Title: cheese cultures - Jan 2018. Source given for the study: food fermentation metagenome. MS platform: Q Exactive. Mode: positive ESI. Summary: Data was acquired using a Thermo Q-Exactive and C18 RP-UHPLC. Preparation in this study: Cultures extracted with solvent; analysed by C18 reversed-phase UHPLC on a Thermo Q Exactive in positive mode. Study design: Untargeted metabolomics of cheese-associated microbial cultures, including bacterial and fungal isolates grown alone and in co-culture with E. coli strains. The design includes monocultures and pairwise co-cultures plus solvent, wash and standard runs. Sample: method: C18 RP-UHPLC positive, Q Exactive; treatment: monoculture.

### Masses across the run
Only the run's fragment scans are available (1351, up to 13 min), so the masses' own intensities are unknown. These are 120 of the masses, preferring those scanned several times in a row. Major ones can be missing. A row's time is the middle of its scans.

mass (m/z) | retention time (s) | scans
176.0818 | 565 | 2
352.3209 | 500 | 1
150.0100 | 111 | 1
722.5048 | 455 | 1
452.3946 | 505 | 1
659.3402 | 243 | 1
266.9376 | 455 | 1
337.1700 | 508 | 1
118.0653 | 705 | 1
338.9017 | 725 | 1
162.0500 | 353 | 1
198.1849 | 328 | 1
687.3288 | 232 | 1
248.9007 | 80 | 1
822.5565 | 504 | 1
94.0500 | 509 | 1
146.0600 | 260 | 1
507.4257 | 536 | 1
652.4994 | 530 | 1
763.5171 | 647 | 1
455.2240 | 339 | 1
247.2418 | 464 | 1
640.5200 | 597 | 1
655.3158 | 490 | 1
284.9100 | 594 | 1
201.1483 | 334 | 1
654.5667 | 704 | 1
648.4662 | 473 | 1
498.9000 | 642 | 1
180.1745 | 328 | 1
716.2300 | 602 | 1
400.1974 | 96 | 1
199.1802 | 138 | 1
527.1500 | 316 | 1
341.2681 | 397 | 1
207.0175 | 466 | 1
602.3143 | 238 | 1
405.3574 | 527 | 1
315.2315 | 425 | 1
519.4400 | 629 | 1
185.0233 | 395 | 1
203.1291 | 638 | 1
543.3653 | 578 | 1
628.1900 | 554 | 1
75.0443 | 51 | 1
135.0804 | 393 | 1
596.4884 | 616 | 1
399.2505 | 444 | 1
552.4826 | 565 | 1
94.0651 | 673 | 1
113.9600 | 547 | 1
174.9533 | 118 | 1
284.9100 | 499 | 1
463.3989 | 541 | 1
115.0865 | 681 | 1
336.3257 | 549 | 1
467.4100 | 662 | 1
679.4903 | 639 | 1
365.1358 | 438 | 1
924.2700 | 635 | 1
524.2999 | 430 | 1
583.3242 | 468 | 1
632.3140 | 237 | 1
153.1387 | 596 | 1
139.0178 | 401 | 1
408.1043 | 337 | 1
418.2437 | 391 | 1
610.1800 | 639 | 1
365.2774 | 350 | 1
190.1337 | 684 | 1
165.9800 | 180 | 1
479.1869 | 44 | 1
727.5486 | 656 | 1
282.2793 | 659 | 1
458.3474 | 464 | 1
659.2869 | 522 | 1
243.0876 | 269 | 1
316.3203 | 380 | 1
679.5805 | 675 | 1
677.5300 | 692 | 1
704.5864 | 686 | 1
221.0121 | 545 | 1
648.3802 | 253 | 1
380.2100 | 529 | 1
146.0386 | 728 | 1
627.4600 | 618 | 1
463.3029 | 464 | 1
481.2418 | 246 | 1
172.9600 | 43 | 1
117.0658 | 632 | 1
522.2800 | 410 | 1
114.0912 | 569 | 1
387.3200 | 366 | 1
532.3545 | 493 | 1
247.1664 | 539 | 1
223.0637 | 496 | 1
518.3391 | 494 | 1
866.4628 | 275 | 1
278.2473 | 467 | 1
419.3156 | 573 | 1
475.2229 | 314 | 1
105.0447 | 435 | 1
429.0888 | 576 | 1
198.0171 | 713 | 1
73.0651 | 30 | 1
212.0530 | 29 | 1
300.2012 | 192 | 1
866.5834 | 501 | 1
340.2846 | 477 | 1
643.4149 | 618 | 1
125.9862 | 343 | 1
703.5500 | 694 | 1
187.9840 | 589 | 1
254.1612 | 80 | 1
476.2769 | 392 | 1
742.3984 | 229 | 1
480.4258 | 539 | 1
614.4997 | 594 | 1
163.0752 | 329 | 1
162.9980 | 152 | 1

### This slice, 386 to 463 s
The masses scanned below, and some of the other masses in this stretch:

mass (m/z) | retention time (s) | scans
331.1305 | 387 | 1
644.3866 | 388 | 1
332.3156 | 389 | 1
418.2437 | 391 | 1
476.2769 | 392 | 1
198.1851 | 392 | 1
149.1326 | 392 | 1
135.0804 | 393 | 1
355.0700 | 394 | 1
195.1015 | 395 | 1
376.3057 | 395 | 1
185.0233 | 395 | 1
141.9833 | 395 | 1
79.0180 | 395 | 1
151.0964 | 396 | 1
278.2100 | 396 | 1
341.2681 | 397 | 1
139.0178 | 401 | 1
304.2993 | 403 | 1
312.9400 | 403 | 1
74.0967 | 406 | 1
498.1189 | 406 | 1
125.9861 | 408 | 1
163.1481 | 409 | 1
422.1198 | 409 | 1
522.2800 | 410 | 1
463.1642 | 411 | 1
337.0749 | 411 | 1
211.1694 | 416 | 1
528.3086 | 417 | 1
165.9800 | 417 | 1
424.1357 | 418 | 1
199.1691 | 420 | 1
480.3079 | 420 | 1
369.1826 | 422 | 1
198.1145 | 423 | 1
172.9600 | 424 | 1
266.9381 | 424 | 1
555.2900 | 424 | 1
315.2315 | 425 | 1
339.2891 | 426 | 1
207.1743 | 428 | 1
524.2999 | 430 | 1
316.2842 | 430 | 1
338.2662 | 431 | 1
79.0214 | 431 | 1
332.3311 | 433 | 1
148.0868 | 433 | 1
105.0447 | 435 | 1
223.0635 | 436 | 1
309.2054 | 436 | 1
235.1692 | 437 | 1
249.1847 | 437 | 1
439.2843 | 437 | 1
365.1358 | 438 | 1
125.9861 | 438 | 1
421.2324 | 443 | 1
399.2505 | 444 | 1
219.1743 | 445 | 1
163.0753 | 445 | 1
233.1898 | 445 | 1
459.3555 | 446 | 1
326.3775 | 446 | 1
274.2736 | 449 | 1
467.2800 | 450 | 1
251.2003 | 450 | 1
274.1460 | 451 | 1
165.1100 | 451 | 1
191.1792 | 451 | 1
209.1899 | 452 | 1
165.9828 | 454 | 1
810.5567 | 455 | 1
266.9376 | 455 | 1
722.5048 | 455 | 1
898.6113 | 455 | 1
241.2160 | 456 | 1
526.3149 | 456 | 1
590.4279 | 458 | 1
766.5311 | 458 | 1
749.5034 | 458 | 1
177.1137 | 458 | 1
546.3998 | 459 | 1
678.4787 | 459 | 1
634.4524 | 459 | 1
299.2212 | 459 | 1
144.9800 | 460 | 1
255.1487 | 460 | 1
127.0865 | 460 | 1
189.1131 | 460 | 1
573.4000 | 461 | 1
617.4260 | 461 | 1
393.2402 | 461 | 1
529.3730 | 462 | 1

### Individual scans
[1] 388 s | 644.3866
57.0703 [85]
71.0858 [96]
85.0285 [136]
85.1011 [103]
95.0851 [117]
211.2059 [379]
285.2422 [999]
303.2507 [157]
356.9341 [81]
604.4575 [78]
Ion formula probably C29H58NO14+.
Fragment ions:
- m/z 285.2422 C17H33O3+
- m/z 211.2059 C14H27O+
- m/z 95.0851 C7H11+
- m/z 85.1011 C6H13+
- m/z 85.0285 C4H5O2+
- m/z 71.0858 C5H11+
- m/z 57.0703 C4H9+

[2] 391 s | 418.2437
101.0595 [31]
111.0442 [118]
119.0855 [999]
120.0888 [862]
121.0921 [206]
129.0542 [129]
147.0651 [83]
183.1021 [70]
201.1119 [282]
[M+NH4]+ of C20H32O8; best candidate, uncertain: (AA-BD)2 cylic, O=C1CCCCC(=O)OCCCCOC(=O)CCCCC(=O)OCCCCO1. This scan alone may not settle the call.
Fragment ions:
- m/z 201.1119 C10H17O4+
- m/z 183.1021 C10H15O3+
- m/z 147.0651 C6H11O4+
- m/z 129.0542 C6H9O3+
- m/z 119.0855 C9H11+
- m/z 111.0442 C6H7O2+
Possible structures for C20H32O8 [M+NH4]+ (probability):
- (AA-BD)2 cylic, O=C1CCCCC(=O)OCCCCOC(=O)CCCCC(=O)OCCCCO1: 56%
- none of these: 44%

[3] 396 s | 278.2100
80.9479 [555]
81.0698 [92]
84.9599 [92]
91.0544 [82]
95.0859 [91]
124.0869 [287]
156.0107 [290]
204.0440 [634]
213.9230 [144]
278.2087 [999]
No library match. No confident formula. Fragments with one fitting formula: 95.0859 C7H11+, 91.0544 C7H7+, 81.0698 C6H9+.

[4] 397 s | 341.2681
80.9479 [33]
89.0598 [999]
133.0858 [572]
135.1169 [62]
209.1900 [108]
C20H37O4+; most likely C20H36O4 as [M+H]+. No structure assigned.
Fragment ions:
- m/z 209.1900 C14H25O+ loss of C6H12O3
- m/z 135.1169 C10H15+

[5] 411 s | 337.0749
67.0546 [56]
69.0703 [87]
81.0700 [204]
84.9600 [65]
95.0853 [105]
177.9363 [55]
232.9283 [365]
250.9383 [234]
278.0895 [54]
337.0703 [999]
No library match. No confident formula. Fragments with one fitting formula: 95.0853 C7H11+, 81.0700 C6H9+, 69.0703 C5H9+, 67.0546 C5H7+.

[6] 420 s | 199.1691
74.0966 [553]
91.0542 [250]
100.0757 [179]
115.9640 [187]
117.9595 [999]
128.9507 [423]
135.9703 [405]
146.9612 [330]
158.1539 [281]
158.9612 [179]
C12H23O2+; most likely C12H22O2 as [M+H]+. No structure assigned. Some main peaks are unassigned, so the spectrum may be mixed.

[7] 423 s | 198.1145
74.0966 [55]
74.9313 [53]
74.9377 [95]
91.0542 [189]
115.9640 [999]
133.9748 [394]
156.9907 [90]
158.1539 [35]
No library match. No confident formula. Fragments with one fitting formula: 74.0966 C4H12N+.

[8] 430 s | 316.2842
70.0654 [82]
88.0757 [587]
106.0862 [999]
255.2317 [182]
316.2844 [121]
[M+H]+ of C18H37NO3; probably N,N-bis(2-hydroxyethyl)tetradecanamide, CCCCCCCCCCCCCC(=O)N(CCO)CCO or a near isomer. Likely class: Fatty Acyls.
Fragment ions:
- m/z 316.2844 C18H38NO3+ precursor
- m/z 255.2317 C16H31O2+ loss of C2H7NO
- m/z 106.0862 C4H12NO2+
- m/z 88.0757 C4H10NO+
- m/z 70.0654 C4H8N+

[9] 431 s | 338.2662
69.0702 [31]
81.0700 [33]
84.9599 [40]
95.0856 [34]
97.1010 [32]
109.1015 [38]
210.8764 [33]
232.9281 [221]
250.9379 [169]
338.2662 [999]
Elutes with scan 8, and together they fit one molecule, C18H37NO3, as [M+H]+ there and [M+Na]+ here. The ion is then C18H37NNaO3+.

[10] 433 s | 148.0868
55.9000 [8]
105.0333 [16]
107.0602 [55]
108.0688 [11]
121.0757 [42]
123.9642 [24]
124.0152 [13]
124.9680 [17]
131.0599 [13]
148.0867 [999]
The ion is C8H10N3+.
Fragment ions:
- m/z 148.0867 C8H10N3+ precursor
- m/z 131.0599 C8H7N2+ loss of NH3
- m/z 121.0757 C7H9N2+ loss of HCN
- m/z 108.0688 C6H8N2+•
- m/z 107.0602 C6H7N2+ loss of C2H3N

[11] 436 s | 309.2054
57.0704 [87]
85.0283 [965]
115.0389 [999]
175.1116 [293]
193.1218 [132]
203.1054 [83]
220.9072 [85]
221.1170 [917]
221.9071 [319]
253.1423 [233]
C18H29O4+; most likely C18H28O4 as [M+H]+. No structure assigned.
Fragment ions:
- m/z 253.1423 C14H21O4+ loss of C4H8
- m/z 221.1170 C13H17O3+ loss of C5H12O
- m/z 193.1218 C12H17O2+ loss of C6H12O2
- m/z 175.1116 C12H15O+ loss of C6H14O3
- m/z 115.0389 C5H7O3+ loss of C13H22O
- m/z 85.0283 C4H5O2+
- m/z 57.0704 C4H9+

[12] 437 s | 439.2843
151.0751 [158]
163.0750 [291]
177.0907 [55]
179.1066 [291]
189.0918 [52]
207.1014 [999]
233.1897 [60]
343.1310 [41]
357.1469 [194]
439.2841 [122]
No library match. Tentative formulas, best first: C28H39O4+ 0.86. If right, neutral C28H38O4, [M+H]+. If C28H39O4+: assigned product ions: 233.1897 C16H25O+, 207.1014 C12H15O3+, 189.0918 C12H13O2+, 179.1066 C11H15O2+, 177.0907 C11H13O2+, 163.0750 C10H11O2+, 151.0751 C9H11O2+.

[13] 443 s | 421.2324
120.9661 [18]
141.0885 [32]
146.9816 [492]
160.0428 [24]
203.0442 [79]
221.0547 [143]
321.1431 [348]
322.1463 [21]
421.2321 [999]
C18H39NaO7P+; most likely C18H39O7P as [M+Na]+. No structure assigned. Likely class: Organic phosphoric acids and derivatives.
Fragment ions:
- m/z 421.2321 C18H39NaO7P+ precursor
- m/z 321.1431 C12H27NaO6P+ loss of C6H12O
- m/z 221.0547 C6H15NaO5P+
- m/z 203.0442 C6H13NaO4P+
- m/z 146.9816 C2H5NaO4P+
- m/z 141.0885 C6H14NaO2+
Possible structures for C18H39O7P [M+Na]+ (probability):
- Tri(butoxyethyl)phosphate, CCCCOCCOP(=O)(OCCOCCCC)OCCOCCCC: 17%
- none of these: 83%

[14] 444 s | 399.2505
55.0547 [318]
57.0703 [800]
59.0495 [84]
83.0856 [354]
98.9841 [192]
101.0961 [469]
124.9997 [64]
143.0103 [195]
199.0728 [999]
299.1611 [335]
Elutes with scan 13, and together they fit one molecule, C18H39O7P, as [M+Na]+ there and [M+H]+ here. C18H39O7P, seen as [M+H]+; assigned to Tri(butoxyethyl)phosphate, CCCCOCCOP(=O)(OCCOCCCC)OCCOCCCC. Likely class: Organic phosphoric acids and derivatives.
Fragment ions:
- m/z 299.1611 C12H28O6P+ loss of C6H12O
- m/z 199.0728 C6H16O5P+
- m/z 143.0103 C2H8O5P+
- m/z 124.9997 C2H6O4P+
- m/z 101.0961 C6H13O+
- m/z 98.9841 H4O4P+
- m/z 83.0856 C6H11+
- m/z 59.0495 C3H7O+
- m/z 57.0703 C4H9+
- m/z 55.0547 C4H7+
Possible structures for C18H39O7P [M+H]+ (probability):
- Tri(butoxyethyl)phosphate, CCCCOCCOP(=O)(OCCOCCCC)OCCOCCCC: 97%
- none of these: 3%

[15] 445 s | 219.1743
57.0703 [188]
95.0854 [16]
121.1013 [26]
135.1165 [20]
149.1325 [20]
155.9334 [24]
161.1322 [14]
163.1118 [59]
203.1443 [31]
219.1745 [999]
C15H23O+; most likely C15H22O as [M+H]+. No structure assigned.
Fragment ions:
- m/z 219.1745 C15H23O+ precursor
- m/z 163.1118 C11H15O+ loss of C4H8
- m/z 161.1322 C12H17+ loss of C3H6O
- m/z 149.1325 C11H17+ loss of C4H6O
- m/z 135.1165 C10H15+ loss of C5H8O
- m/z 121.1013 C9H13+ loss of C6H10O
- m/z 95.0854 C7H11+ loss of C8H12O
- m/z 57.0703 C4H9+ loss of C11H14O
Possible structures (probability):
- 3,5-Di-tert-butylbenzaldehyde, CC(C)(C)c1cc(C=O)cc(C(C)(C)C)c1 as [M+H]+: 35%
- 3,5-Di-tert-butyl-4-hydroxybenzyl alcohol, CC(C)(C)c1cc(CO)cc(C(C)(C)C)c1O as [M+H-H2O]+: 8%
- none of these: 57%

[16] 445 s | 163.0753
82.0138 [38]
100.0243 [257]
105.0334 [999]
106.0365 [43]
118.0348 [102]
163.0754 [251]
The ion is C10H11O2+.
Fragment ions:
- m/z 163.0754 C10H11O2+ precursor
- m/z 105.0334 C7H5O+ loss of C3H6O

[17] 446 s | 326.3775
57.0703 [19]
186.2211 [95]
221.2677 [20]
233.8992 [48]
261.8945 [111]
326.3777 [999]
Ion formula probably C22H48N+.

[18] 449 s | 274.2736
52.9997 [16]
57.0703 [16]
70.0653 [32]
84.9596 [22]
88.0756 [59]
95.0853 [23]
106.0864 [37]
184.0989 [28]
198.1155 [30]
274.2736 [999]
The ion is C16H36NO2+.
Fragment ions:
- m/z 274.2736 C16H36NO2+ precursor
- m/z 106.0864 C4H12NO2+ loss of C12H24
- m/z 95.0853 C7H11+
- m/z 88.0756 C4H10NO+ loss of C12H26O
- m/z 70.0653 C4H8N+
- m/z 57.0703 C4H9+

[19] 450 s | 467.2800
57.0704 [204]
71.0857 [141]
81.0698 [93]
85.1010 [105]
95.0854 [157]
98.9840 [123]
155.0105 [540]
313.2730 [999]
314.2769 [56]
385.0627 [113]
Ion formula probably C22H44O8P+.
Fragment ions:
- m/z 313.2730 C19H37O3+ loss of C3H7O5P
- m/z 155.0105 C3H8O5P+
- m/z 98.9840 H4O4P+
- m/z 95.0854 C7H11+
- m/z 85.1010 C6H13+
- m/z 81.0698 C6H9+
- m/z 71.0857 C5H11+
- m/z 57.0704 C4H9+

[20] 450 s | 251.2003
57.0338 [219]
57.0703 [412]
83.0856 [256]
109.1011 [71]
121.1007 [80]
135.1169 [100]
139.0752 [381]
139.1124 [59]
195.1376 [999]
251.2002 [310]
C16H27O2+; most likely C16H26O2 as [M+H]+. No structure assigned.
Fragment ions:
- m/z 251.2002 C16H27O2+ precursor
- m/z 195.1376 C12H19O2+ loss of C4H8
- m/z 139.1124 C9H15O+ loss of C7H12O
- m/z 139.0752 C8H11O2+ loss of C8H16
- m/z 135.1169 C10H15+ loss of C6H12O2
- m/z 121.1007 C9H13+ loss of C7H14O2
- m/z 109.1011 C8H13+ loss of C8H14O2
- m/z 83.0856 C6H11+ loss of C10H16O2
- m/z 57.0703 C4H9+ loss of C12H18O2
- m/z 57.0338 C3H5O+ loss of C13H22O
Possible structures for C16H26O2 [M+H]+ (probability):
- 2,6-ditert-butyl-4-methoxy-4-methylcyclohexa-2,5-dien-1-one, COC1(C)C=C(C(C)(C)C)C(=O)C(C(C)(C)C)=C1: 10%
- 1,4-ditert-butyl-2,5-dimethoxybenzene, COc1cc(C(C)(C)C)c(OC)cc1C(C)(C)C: 6%
- none of these: 84%

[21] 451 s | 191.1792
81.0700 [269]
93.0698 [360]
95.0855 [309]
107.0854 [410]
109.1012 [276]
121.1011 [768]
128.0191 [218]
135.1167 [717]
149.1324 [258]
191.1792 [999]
The ion is C14H23+.
Fragment ions:
- m/z 191.1792 C14H23+ precursor
- m/z 149.1324 C11H17+ loss of C3H6
- m/z 135.1167 C10H15+ loss of C4H8
- m/z 121.1011 C9H13+ loss of C5H10
- m/z 109.1012 C8H13+ loss of C6H10
- m/z 107.0854 C8H11+ loss of C6H12
- m/z 95.0855 C7H11+ loss of C7H12
- m/z 93.0698 C7H9+ loss of C7H14
- m/z 81.0700 C6H9+ loss of C8H14

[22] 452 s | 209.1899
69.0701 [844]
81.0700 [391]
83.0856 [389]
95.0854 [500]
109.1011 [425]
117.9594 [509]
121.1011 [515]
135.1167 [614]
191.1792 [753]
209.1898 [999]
The ion is C14H25O+. Likely class: Fatty Acyls.
Fragment ions:
- m/z 209.1898 C14H25O+ precursor
- m/z 191.1792 C14H23+ loss of H2O
- m/z 135.1167 C10H15+ loss of C4H10O
- m/z 121.1011 C9H13+ loss of C5H12O
- m/z 109.1011 C8H13+ loss of C6H12O
- m/z 95.0854 C7H11+ loss of C7H14O
- m/z 83.0856 C6H11+ loss of C8H14O
- m/z 81.0700 C6H9+ loss of C8H16O
- m/z 69.0701 C5H9+ loss of C9H16O

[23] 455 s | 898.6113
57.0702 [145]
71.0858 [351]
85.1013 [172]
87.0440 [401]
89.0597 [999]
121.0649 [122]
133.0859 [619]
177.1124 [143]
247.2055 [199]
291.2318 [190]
Tentatively CCCCCCCCCc1ccc(OCCOCCOCCOCCOCCOCCOCCOCCOCCOCCOCCOCCOCCOCCOCCO)cc1 or a related isomer (C45H84O16, [M+NH4]+). Likely class: Phenol ethers.
Fragment ions:
- m/z 291.2318 C19H31O2+
- m/z 247.2055 C17H27O+
- m/z 177.1124 C8H17O4+
- m/z 133.0859 C6H13O3+
- m/z 121.0649 C8H9O+
- m/z 89.0597 C4H9O2+
- m/z 87.0440 C4H7O2+
- m/z 85.1013 C6H13+
- m/z 71.0858 C5H11+
- m/z 57.0702 C4H9+
Possible structures for C45H84O16 [M+NH4]+ (probability):
- CCCCCCCCCc1ccc(OCCOCCOCCOCCOCCOCCOCCOCCOCCOCCOCCOCCOCCOCCOCCO)cc1: 38%
- CCCCCCCCCc1ccccc1OCCOCCOCCOCCOCCOCCOCCOCCOCCOCCOCCOCCOCCOCCOCCO: 6%
- CCC(C)CCC(CC)c1ccc(OCCOCCOCCOCCOCCOCCOCCOCCOCCOCCOCCOCCOCCOCCOCCO)cc1: 4%
- CCCCCCC(C)(C)c1ccc(OCCOCCOCCOCCOCCOCCOCCOCCOCCOCCOCCOCCOCCOCCOCCO)cc1: 4%
- CCCCCC(C)(CC)c1ccc(OCCOCCOCCOCCOCCOCCOCCOCCOCCOCCOCCOCCOCCOCCOCCO)cc1: 3%
- none of these: 45%

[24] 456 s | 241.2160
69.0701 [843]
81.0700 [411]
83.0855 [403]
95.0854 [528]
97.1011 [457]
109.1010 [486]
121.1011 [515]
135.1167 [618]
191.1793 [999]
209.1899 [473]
C15H29O2+; most likely C15H28O2 as [M+H]+. No structure assigned.
Fragment ions:
- m/z 209.1899 C14H25O+ loss of CH4O
- m/z 191.1793 C14H23+
- m/z 121.1011 C9H13+
- m/z 109.1010 C8H13+ loss of C7H16O2
- m/z 97.1011 C7H13+ loss of C8H16O2
- m/z 95.0854 C7H11+ loss of C8H18O2
- m/z 83.0855 C6H11+ loss of C9H18O2
- m/z 81.0700 C6H9+ loss of C9H20O2
- m/z 69.0701 C5H9+ loss of C10H20O2

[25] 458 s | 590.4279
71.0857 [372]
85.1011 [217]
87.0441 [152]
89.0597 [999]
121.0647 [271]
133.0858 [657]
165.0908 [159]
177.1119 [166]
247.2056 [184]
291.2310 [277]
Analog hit: Nonoxynol-9 | CCCCCCCCCc1ccc(OCCOCCOCCOCCOCCOCCOCCOCCOCCO)cc1 | [M+NH4]+ | delta -44.0262 | -C2H4O. Likely C31H56O9, observed as [M+NH4]+.
Fragment ions:
- m/z 291.2310 C19H31O2+
- m/z 247.2056 C17H27O+
- m/z 165.0908 C10H13O2+
- m/z 121.0647 C8H9O+
- m/z 87.0441 C4H7O2+
- m/z 85.1011 C6H13+
- m/z 71.0857 C5H11+

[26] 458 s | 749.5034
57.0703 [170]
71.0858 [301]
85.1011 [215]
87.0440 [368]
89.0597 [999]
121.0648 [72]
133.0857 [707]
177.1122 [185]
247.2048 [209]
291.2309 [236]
[M+H]+ of C39H72O13; best candidate, uncertain: CCCCCCCCCc1ccc(OCCOCCOCCOCCOCCOCCOCCOCCOCCOCCOCCOCCO)cc1.
Fragment ions:
- m/z 291.2309 C19H31O2+
- m/z 247.2048 C17H27O+
- m/z 177.1122 C8H17O4+
- m/z 133.0857 C6H13O3+
- m/z 121.0648 C8H9O+
- m/z 89.0597 C4H9O2+
- m/z 87.0440 C4H7O2+
- m/z 85.1011 C6H13+
- m/z 71.0858 C5H11+
- m/z 57.0703 C4H9+
Possible structures for C39H72O13 [M+H]+ (probability):
- CCCCCCCCCc1ccc(OCCOCCOCCOCCOCCOCCOCCOCCOCCOCCOCCOCCO)cc1: 64%
- none of these: 36%

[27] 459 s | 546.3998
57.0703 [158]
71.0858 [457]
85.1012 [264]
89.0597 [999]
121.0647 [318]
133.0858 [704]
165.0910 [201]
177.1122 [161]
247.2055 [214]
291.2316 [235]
Tentatively CCCCCCCCCc1ccc(OCCOCCOCCOCCOCCOCCOCCO)cc1 or a related isomer (C29H52O8, [M+NH4]+). Likely class: Benzene and substituted derivatives.
Fragment ions:
- m/z 291.2316 C19H31O2+
- m/z 247.2055 C17H27O+
- m/z 165.0910 C10H13O2+
- m/z 121.0647 C8H9O+
- m/z 85.1012 C6H13+
- m/z 71.0858 C5H11+
- m/z 57.0703 C4H9+
Possible structures for C29H52O8 [M+NH4]+ (probability):
- CCCCCCCCCc1ccc(OCCOCCOCCOCCOCCOCCOCCO)cc1: 22%
- CCCCCCC(C)(C)c1ccc(OCCOCCOCCOCCOCCOCCOCCO)cc1: 18%
- none of these: 60%

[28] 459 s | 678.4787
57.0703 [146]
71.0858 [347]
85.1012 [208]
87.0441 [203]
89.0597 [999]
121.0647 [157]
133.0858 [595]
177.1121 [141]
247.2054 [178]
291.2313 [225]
Tentatively CCCCCCCCCc1ccc(OCCOCCOCCOCCOCCOCCOCCOCCOCCOCCO)cc1 or a related isomer (C35H64O11, [M+NH4]+).
Fragment ions:
- m/z 291.2313 C19H31O2+
- m/z 247.2054 C17H27O+
- m/z 177.1121 C8H17O4+
- m/z 133.0858 C6H13O3+
- m/z 121.0647 C8H9O+
- m/z 89.0597 C4H9O2+
- m/z 87.0441 C4H7O2+
- m/z 85.1012 C6H13+
- m/z 71.0858 C5H11+
- m/z 57.0703 C4H9+
Possible structures for C35H64O11 [M+NH4]+ (probability):
- CCCCCCCCCc1ccc(OCCOCCOCCOCCOCCOCCOCCOCCOCCOCCO)cc1: 18%
- CCCCCCC(C)(C)c1ccc(OCCOCCOCCOCCOCCOCCOCCOCCOCCOCCO)cc1: 14%
- CC(C)CC(C)CC(C)c1ccc(OCCOCCOCCOCCOCCOCCOCCOCCOCCOCCO)cc1: 6%
- none of these: 62%

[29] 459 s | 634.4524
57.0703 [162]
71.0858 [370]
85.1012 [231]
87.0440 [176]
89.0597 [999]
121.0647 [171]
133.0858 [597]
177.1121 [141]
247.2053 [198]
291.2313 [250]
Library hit: Nonoxynol-9; C33H60O10; [M+NH4]+; CCCCCCCCCc1ccc(OCCOCCOCCOCCOCCOCCOCCOCCOCCO)cc1. Belongs to Benzenoids / Phenol ethers.
Fragment ions:
- m/z 291.2313 C19H31O2+
- m/z 247.2053 C17H27O+
- m/z 177.1121 C8H17O4+
- m/z 133.0858 C6H13O3+
- m/z 121.0647 C8H9O+
- m/z 89.0597 C4H9O2+
- m/z 87.0440 C4H7O2+
- m/z 85.1012 C6H13+
- m/z 71.0858 C5H11+
- m/z 57.0703 C4H9+

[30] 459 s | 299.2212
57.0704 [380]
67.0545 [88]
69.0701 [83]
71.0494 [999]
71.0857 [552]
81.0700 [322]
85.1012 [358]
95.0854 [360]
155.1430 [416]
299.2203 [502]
Ion formula probably C17H31O4+.
Fragment ions:
- m/z 299.2203 C17H31O4+ precursor
- m/z 155.1430 C10H19O+ loss of C7H12O3
- m/z 95.0854 C7H11+
- m/z 85.1012 C6H13+
- m/z 81.0700 C6H9+
- m/z 71.0857 C5H11+
- m/z 71.0494 C4H7O+
- m/z 69.0701 C5H9+
- m/z 67.0545 C5H7+
- m/z 57.0704 C4H9+

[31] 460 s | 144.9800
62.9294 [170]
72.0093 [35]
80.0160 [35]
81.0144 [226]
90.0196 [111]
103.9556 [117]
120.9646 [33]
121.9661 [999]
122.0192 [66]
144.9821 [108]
Reads as inorganic or metal-containing ion. This scan alone may not settle the call.

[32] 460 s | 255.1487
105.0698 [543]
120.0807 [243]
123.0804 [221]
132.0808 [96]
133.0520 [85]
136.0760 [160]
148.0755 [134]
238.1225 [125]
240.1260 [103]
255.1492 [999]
C16H19N2O+; most likely C16H18N2O as [M+H]+. No structure assigned.
Fragment ions:
- m/z 255.1492 C16H19N2O+ precursor
- m/z 240.1260 C15H16N2O+•
- m/z 238.1225 C16H16NO+ loss of NH3
- m/z 148.0755 C9H10NO+ loss of C7H9N
- m/z 136.0760 C8H10NO+ loss of C8H9N
- m/z 133.0520 C8H7NO+•
- m/z 132.0808 C9H10N+ loss of C7H9NO
- m/z 123.0804 C8H11O+ loss of C8H8N2
- m/z 120.0807 C8H10N+ loss of C8H9NO
- m/z 105.0698 C8H9+ loss of C8H10N2O

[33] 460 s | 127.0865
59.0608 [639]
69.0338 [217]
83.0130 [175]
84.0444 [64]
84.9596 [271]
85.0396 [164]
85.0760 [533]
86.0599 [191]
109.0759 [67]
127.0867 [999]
[M+H]+ of C6H10N2O; best candidate, uncertain: 2,4-dimethyl-4,5-dihydro-1H-pyrimidin-6-one, CC1=NC(C)CC(=O)N1.
Fragment ions:
- m/z 127.0867 C6H11N2O+ precursor
- m/z 109.0759 C6H9N2+ loss of H2O
- m/z 86.0599 C4H8NO+ loss of C2H3N
- m/z 85.0760 C4H9N2+ loss of C2H2O
- m/z 85.0396 C3H5N2O+ loss of C3H6
- m/z 84.0444 C4H6NO+ loss of C2H5N
- m/z 69.0338 C4H5O+ loss of C2H6N2
- m/z 59.0608 C2H7N2+ loss of C4H4O
Possible structures for C6H10N2O [M+H]+ (probability):
- 2,4-dimethyl-4,5-dihydro-1H-pyrimidin-6-one, CC1=NC(C)CC(=O)N1: 63%
- 2-methyl-1,4,5,6-tetrahydro-1,3-diazepin-7-one, CC1=NCCCC(=O)N1: 4%
- none of these: 33%

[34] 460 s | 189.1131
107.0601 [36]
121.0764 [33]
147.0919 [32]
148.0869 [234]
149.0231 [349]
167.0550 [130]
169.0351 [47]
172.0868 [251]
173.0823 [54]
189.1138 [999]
The ion is C10H13N4+. This scan alone may not settle the call.
Fragment ions:
- m/z 189.1138 C10H13N4+ precursor
- m/z 173.0823 C9H9N4+ loss of CH4
- m/z 172.0868 C10H10N3+ loss of NH3
- m/z 148.0869 C8H10N3+ loss of C2H3N
- m/z 147.0919 C9H11N2+ loss of CH2N2
- m/z 121.0764 C7H9N2+ loss of C3H4N2
- m/z 107.0601 C6H7N2+ loss of C4H6N2

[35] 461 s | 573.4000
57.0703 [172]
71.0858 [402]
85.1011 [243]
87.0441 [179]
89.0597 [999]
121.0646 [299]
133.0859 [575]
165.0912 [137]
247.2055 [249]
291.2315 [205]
Elutes with scan 25, and the two masses fit one molecule, C31H56O9, as [M+NH4]+ there and [M+H]+ here. Tentatively CCCCCCCCCc1ccc(OCCOCCOCCOCCOCCOCCOCCOCCO)cc1 or a related isomer (C31H56O9, [M+H]+). Likely class: Phenol ethers.
Fragment ions:
- m/z 291.2315 C19H31O2+
- m/z 247.2055 C17H27O+
- m/z 165.0912 C10H13O2+
- m/z 121.0646 C8H9O+
- m/z 87.0441 C4H7O2+
- m/z 85.1011 C6H13+
- m/z 71.0858 C5H11+
- m/z 57.0703 C4H9+
Possible structures for C31H56O9 [M+H]+ (probability):
- CCCCCCCCCc1ccc(OCCOCCOCCOCCOCCOCCOCCOCCO)cc1: 36%
- CCCCCCC(C)(C)c1ccc(OCCOCCOCCOCCOCCOCCOCCOCCO)cc1: 4%
- CCCCC(CCCC)c1ccc(OCCOCCOCCOCCOCCOCCOCCOCCO)cc1: 3%
- none of these: 57%

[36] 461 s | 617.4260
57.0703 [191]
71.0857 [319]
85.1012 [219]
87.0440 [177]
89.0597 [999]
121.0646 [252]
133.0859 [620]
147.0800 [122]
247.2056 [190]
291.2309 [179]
Elutes with scan 29, and together they fit one molecule, C33H60O10, as [M+NH4]+ there and [M+H]+ here. [M+H]+ of C33H60O10, probably Nonoxynol-9, CCCCCCCCCc1ccc(OCCOCCOCCOCCOCCOCCOCCOCCOCCO)cc1. Likely class: Phenol ethers.
Fragment ions:
- m/z 291.2309 C19H31O2+
- m/z 247.2056 C17H27O+
- m/z 147.0800 C10H11O+
- m/z 133.0859 C6H13O3+
- m/z 121.0646 C8H9O+
- m/z 89.0597 C4H9O2+
- m/z 87.0440 C4H7O2+
- m/z 85.1012 C6H13+
- m/z 71.0857 C5H11+
- m/z 57.0703 C4H9+
Possible structures for C33H60O10 [M+H]+ (probability):
- Nonoxynol-9, CCCCCCCCCc1ccc(OCCOCCOCCOCCOCCOCCOCCOCCOCCO)cc1: 75%
- CCC(C)CC(C)(CC)c1ccc(OCCOCCOCCOCCOCCOCCOCCOCCOCCO)cc1: 4%
- none of these: 21%

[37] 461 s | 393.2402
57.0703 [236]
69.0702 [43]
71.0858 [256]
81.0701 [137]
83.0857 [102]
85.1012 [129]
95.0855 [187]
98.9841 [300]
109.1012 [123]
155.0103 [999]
The ion is C19H38O6P+. Likely class: Glycerophospholipids.
Fragment ions:
- m/z 155.0103 C3H8O5P+
- m/z 109.1012 C8H13+
- m/z 98.9841 H4O4P+
- m/z 95.0855 C7H11+
- m/z 85.1012 C6H13+
- m/z 83.0857 C6H11+
- m/z 81.0701 C6H9+
- m/z 71.0858 C5H11+
- m/z 69.0702 C5H9+
- m/z 57.0703 C4H9+

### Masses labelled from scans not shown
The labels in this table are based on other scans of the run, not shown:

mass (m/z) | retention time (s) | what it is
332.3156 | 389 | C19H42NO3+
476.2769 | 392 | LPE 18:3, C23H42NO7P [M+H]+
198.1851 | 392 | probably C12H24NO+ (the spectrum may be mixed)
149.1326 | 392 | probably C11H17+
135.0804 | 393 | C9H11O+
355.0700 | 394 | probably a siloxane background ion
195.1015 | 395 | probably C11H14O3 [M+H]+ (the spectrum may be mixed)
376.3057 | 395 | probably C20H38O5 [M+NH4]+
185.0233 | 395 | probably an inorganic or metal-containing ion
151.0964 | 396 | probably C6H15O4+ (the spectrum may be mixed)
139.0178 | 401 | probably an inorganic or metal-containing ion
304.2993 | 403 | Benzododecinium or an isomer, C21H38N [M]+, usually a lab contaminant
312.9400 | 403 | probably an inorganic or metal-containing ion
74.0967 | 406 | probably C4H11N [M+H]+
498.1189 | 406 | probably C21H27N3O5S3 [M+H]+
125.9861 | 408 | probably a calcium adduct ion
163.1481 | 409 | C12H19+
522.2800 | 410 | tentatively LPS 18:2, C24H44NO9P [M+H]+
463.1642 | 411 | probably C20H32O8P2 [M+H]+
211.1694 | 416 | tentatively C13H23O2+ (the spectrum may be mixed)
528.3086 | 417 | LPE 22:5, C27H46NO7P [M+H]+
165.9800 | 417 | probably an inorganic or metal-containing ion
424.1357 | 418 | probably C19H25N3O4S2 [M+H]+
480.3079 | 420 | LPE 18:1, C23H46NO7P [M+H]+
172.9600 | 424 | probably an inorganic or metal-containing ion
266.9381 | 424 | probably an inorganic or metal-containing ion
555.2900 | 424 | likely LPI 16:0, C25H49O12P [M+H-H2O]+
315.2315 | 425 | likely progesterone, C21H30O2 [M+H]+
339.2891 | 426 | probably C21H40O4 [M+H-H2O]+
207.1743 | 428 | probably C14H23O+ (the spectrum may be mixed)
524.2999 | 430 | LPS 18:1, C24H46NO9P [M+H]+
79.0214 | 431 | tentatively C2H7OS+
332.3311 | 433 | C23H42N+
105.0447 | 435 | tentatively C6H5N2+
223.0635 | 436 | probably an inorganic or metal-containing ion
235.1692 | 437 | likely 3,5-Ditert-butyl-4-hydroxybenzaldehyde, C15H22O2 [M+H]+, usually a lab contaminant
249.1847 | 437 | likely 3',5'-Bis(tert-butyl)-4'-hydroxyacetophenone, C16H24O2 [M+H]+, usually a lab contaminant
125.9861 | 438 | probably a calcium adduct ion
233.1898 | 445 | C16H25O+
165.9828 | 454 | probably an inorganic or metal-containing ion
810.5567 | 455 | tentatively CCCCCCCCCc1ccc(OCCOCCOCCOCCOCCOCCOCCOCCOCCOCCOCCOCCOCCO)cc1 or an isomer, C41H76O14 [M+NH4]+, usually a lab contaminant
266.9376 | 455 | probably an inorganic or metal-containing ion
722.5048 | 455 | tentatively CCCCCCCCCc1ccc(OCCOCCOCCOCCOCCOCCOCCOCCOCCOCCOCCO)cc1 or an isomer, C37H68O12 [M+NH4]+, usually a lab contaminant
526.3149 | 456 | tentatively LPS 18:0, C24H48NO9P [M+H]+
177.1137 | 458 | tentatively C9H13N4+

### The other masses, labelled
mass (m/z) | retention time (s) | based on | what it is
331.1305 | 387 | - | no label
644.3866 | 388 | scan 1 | tentatively C29H58NO14+
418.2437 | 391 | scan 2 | tentatively (AA-BD)2 cylic, C20H32O8 [M+NH4]+, usually a lab contaminant
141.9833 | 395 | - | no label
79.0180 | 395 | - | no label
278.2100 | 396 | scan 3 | no label
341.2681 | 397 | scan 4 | probably C20H36O4 [M+H]+
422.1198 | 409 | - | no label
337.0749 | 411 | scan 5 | no label
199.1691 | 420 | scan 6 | probably C12H22O2 [M+H]+ (the spectrum may be mixed)
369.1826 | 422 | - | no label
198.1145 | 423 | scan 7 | no label
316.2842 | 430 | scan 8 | likely N,N-bis(2-hydroxyethyl)tetradecanamide or an isomer, C18H37NO3 [M+H]+, usually a lab contaminant
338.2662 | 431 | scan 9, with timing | probably [M+Na]+ of the molecule that gives 316.2842 (likely N,N-bis(2-hydroxyethyl)tetradecanamide or an isomer), usually a lab contaminant
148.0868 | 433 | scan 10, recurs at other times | C8H10N3+ (perhaps background, or a peak's tail)
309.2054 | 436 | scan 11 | probably C18H28O4 [M+H]+
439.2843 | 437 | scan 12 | no label
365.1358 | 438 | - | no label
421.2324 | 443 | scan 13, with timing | probably [M+Na]+ of the molecule that gives 399.2505 (Tri(butoxyethyl)phosphate), usually a lab contaminant
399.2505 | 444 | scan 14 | Tri(butoxyethyl)phosphate, C18H39O7P [M+H]+, usually a lab contaminant
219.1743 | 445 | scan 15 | probably C15H22O [M+H]+
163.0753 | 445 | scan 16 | C10H11O2+
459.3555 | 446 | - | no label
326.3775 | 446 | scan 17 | tentatively C22H48N+
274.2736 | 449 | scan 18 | C16H36NO2+
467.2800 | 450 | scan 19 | tentatively C22H44O8P+
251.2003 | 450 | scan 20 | probably C16H26O2 [M+H]+
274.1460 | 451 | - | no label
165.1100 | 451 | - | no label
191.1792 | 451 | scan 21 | C14H23+
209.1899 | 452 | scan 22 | C14H25O+
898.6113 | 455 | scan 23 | tentatively CCCCCCCCCc1ccc(OCCOCCOCCOCCOCCOCCOCCOCCOCCOCCOCCOCCOCCOCCOCCO)cc1 or an isomer, C45H84O16 [M+NH4]+, usually a lab contaminant
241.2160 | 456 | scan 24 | probably C15H28O2 [M+H]+
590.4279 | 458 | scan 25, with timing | probably [M+NH4]+ of the molecule that gives 573.4000 (tentatively CCCCCCCCCc1ccc(OCCOCCOCCOCCOCCOCCOCCOCCO)cc1 or an isomer), usually a lab contaminant
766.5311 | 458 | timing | probably [M+NH4]+ of the molecule that gives 749.5034 (C39H72O13), usually a lab contaminant
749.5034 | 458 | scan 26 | tentatively CCCCCCCCCc1ccc(OCCOCCOCCOCCOCCOCCOCCOCCOCCOCCOCCOCCO)cc1, C39H72O13 [M+H]+, usually a lab contaminant
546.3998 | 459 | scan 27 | tentatively CCCCCCCCCc1ccc(OCCOCCOCCOCCOCCOCCOCCO)cc1 or an isomer, C29H52O8 [M+NH4]+, usually a lab contaminant
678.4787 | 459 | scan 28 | tentatively CCCCCCCCCc1ccc(OCCOCCOCCOCCOCCOCCOCCOCCOCCOCCO)cc1 or an isomer, C35H64O11 [M+NH4]+, usually a lab contaminant
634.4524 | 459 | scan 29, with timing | probably [M+NH4]+ of the molecule that gives 617.4260 (likely Nonoxynol-9), usually a lab contaminant
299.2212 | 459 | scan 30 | tentatively C17H31O4+
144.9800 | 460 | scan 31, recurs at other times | probably an inorganic or metal-containing ion (perhaps background, or a peak's tail)
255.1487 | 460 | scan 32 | probably C16H18N2O [M+H]+
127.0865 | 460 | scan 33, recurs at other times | tentatively 2,4-dimethyl-4,5-dihydro-1H-pyrimidin-6-one, C6H10N2O [M+H]+ (perhaps background, or a peak's tail)
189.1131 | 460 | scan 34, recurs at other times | probably C10H13N4+ (perhaps background, or a peak's tail)
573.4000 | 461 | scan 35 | tentatively CCCCCCCCCc1ccc(OCCOCCOCCOCCOCCOCCOCCOCCO)cc1 or an isomer, C31H56O9 [M+H]+, usually a lab contaminant
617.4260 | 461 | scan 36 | likely Nonoxynol-9, C33H60O10 [M+H]+, usually a lab contaminant
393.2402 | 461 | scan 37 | C19H38O6P+
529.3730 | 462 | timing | probably [M+H]+ of the molecule that gives 546.3998 (tentatively CCCCCCCCCc1ccc(OCCOCCOCCOCCOCCOCCOCCO)cc1 or an isomer), usually a lab contaminant

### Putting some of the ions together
- At 430 s, 2 masses probably come from one molecule, likely N,N-bis(2-hydroxyethyl)tetradecanamide or an isomer (C18H37NO3), usually a lab contaminant: 316.2842 [M+H]+ and 338.2662 [M+Na]+.
- At 444 s, 2 masses probably come from one molecule, Tri(butoxyethyl)phosphate (C18H39O7P), usually a lab contaminant: 399.2505 [M+H]+ and 421.2324 [M+Na]+.
- At 458 s, 2 masses probably come from one molecule, tentatively CCCCCCCCCc1ccc(OCCOCCOCCOCCOCCOCCOCCOCCOCCOCCOCCOCCO)cc1 (C39H72O13), usually a lab contaminant: 749.5034 [M+H]+ and 766.5311 [M+NH4]+.
- At 459 s, 2 masses probably come from one molecule, tentatively CCCCCCCCCc1ccc(OCCOCCOCCOCCOCCOCCOCCO)cc1 or an isomer (C29H52O8), usually a lab contaminant: 546.3998 [M+NH4]+ and 529.3730 [M+H]+.
- At 461 s, 2 masses probably come from one molecule, tentatively CCCCCCCCCc1ccc(OCCOCCOCCOCCOCCOCCOCCOCCO)cc1 or an isomer (C31H56O9), usually a lab contaminant: 573.4000 [M+H]+ and 590.4279 [M+NH4]+.
- At 461 s, 2 masses probably come from one molecule, likely Nonoxynol-9 (C33H60O10), usually a lab contaminant: 617.4260 [M+H]+ and 634.4524 [M+NH4]+.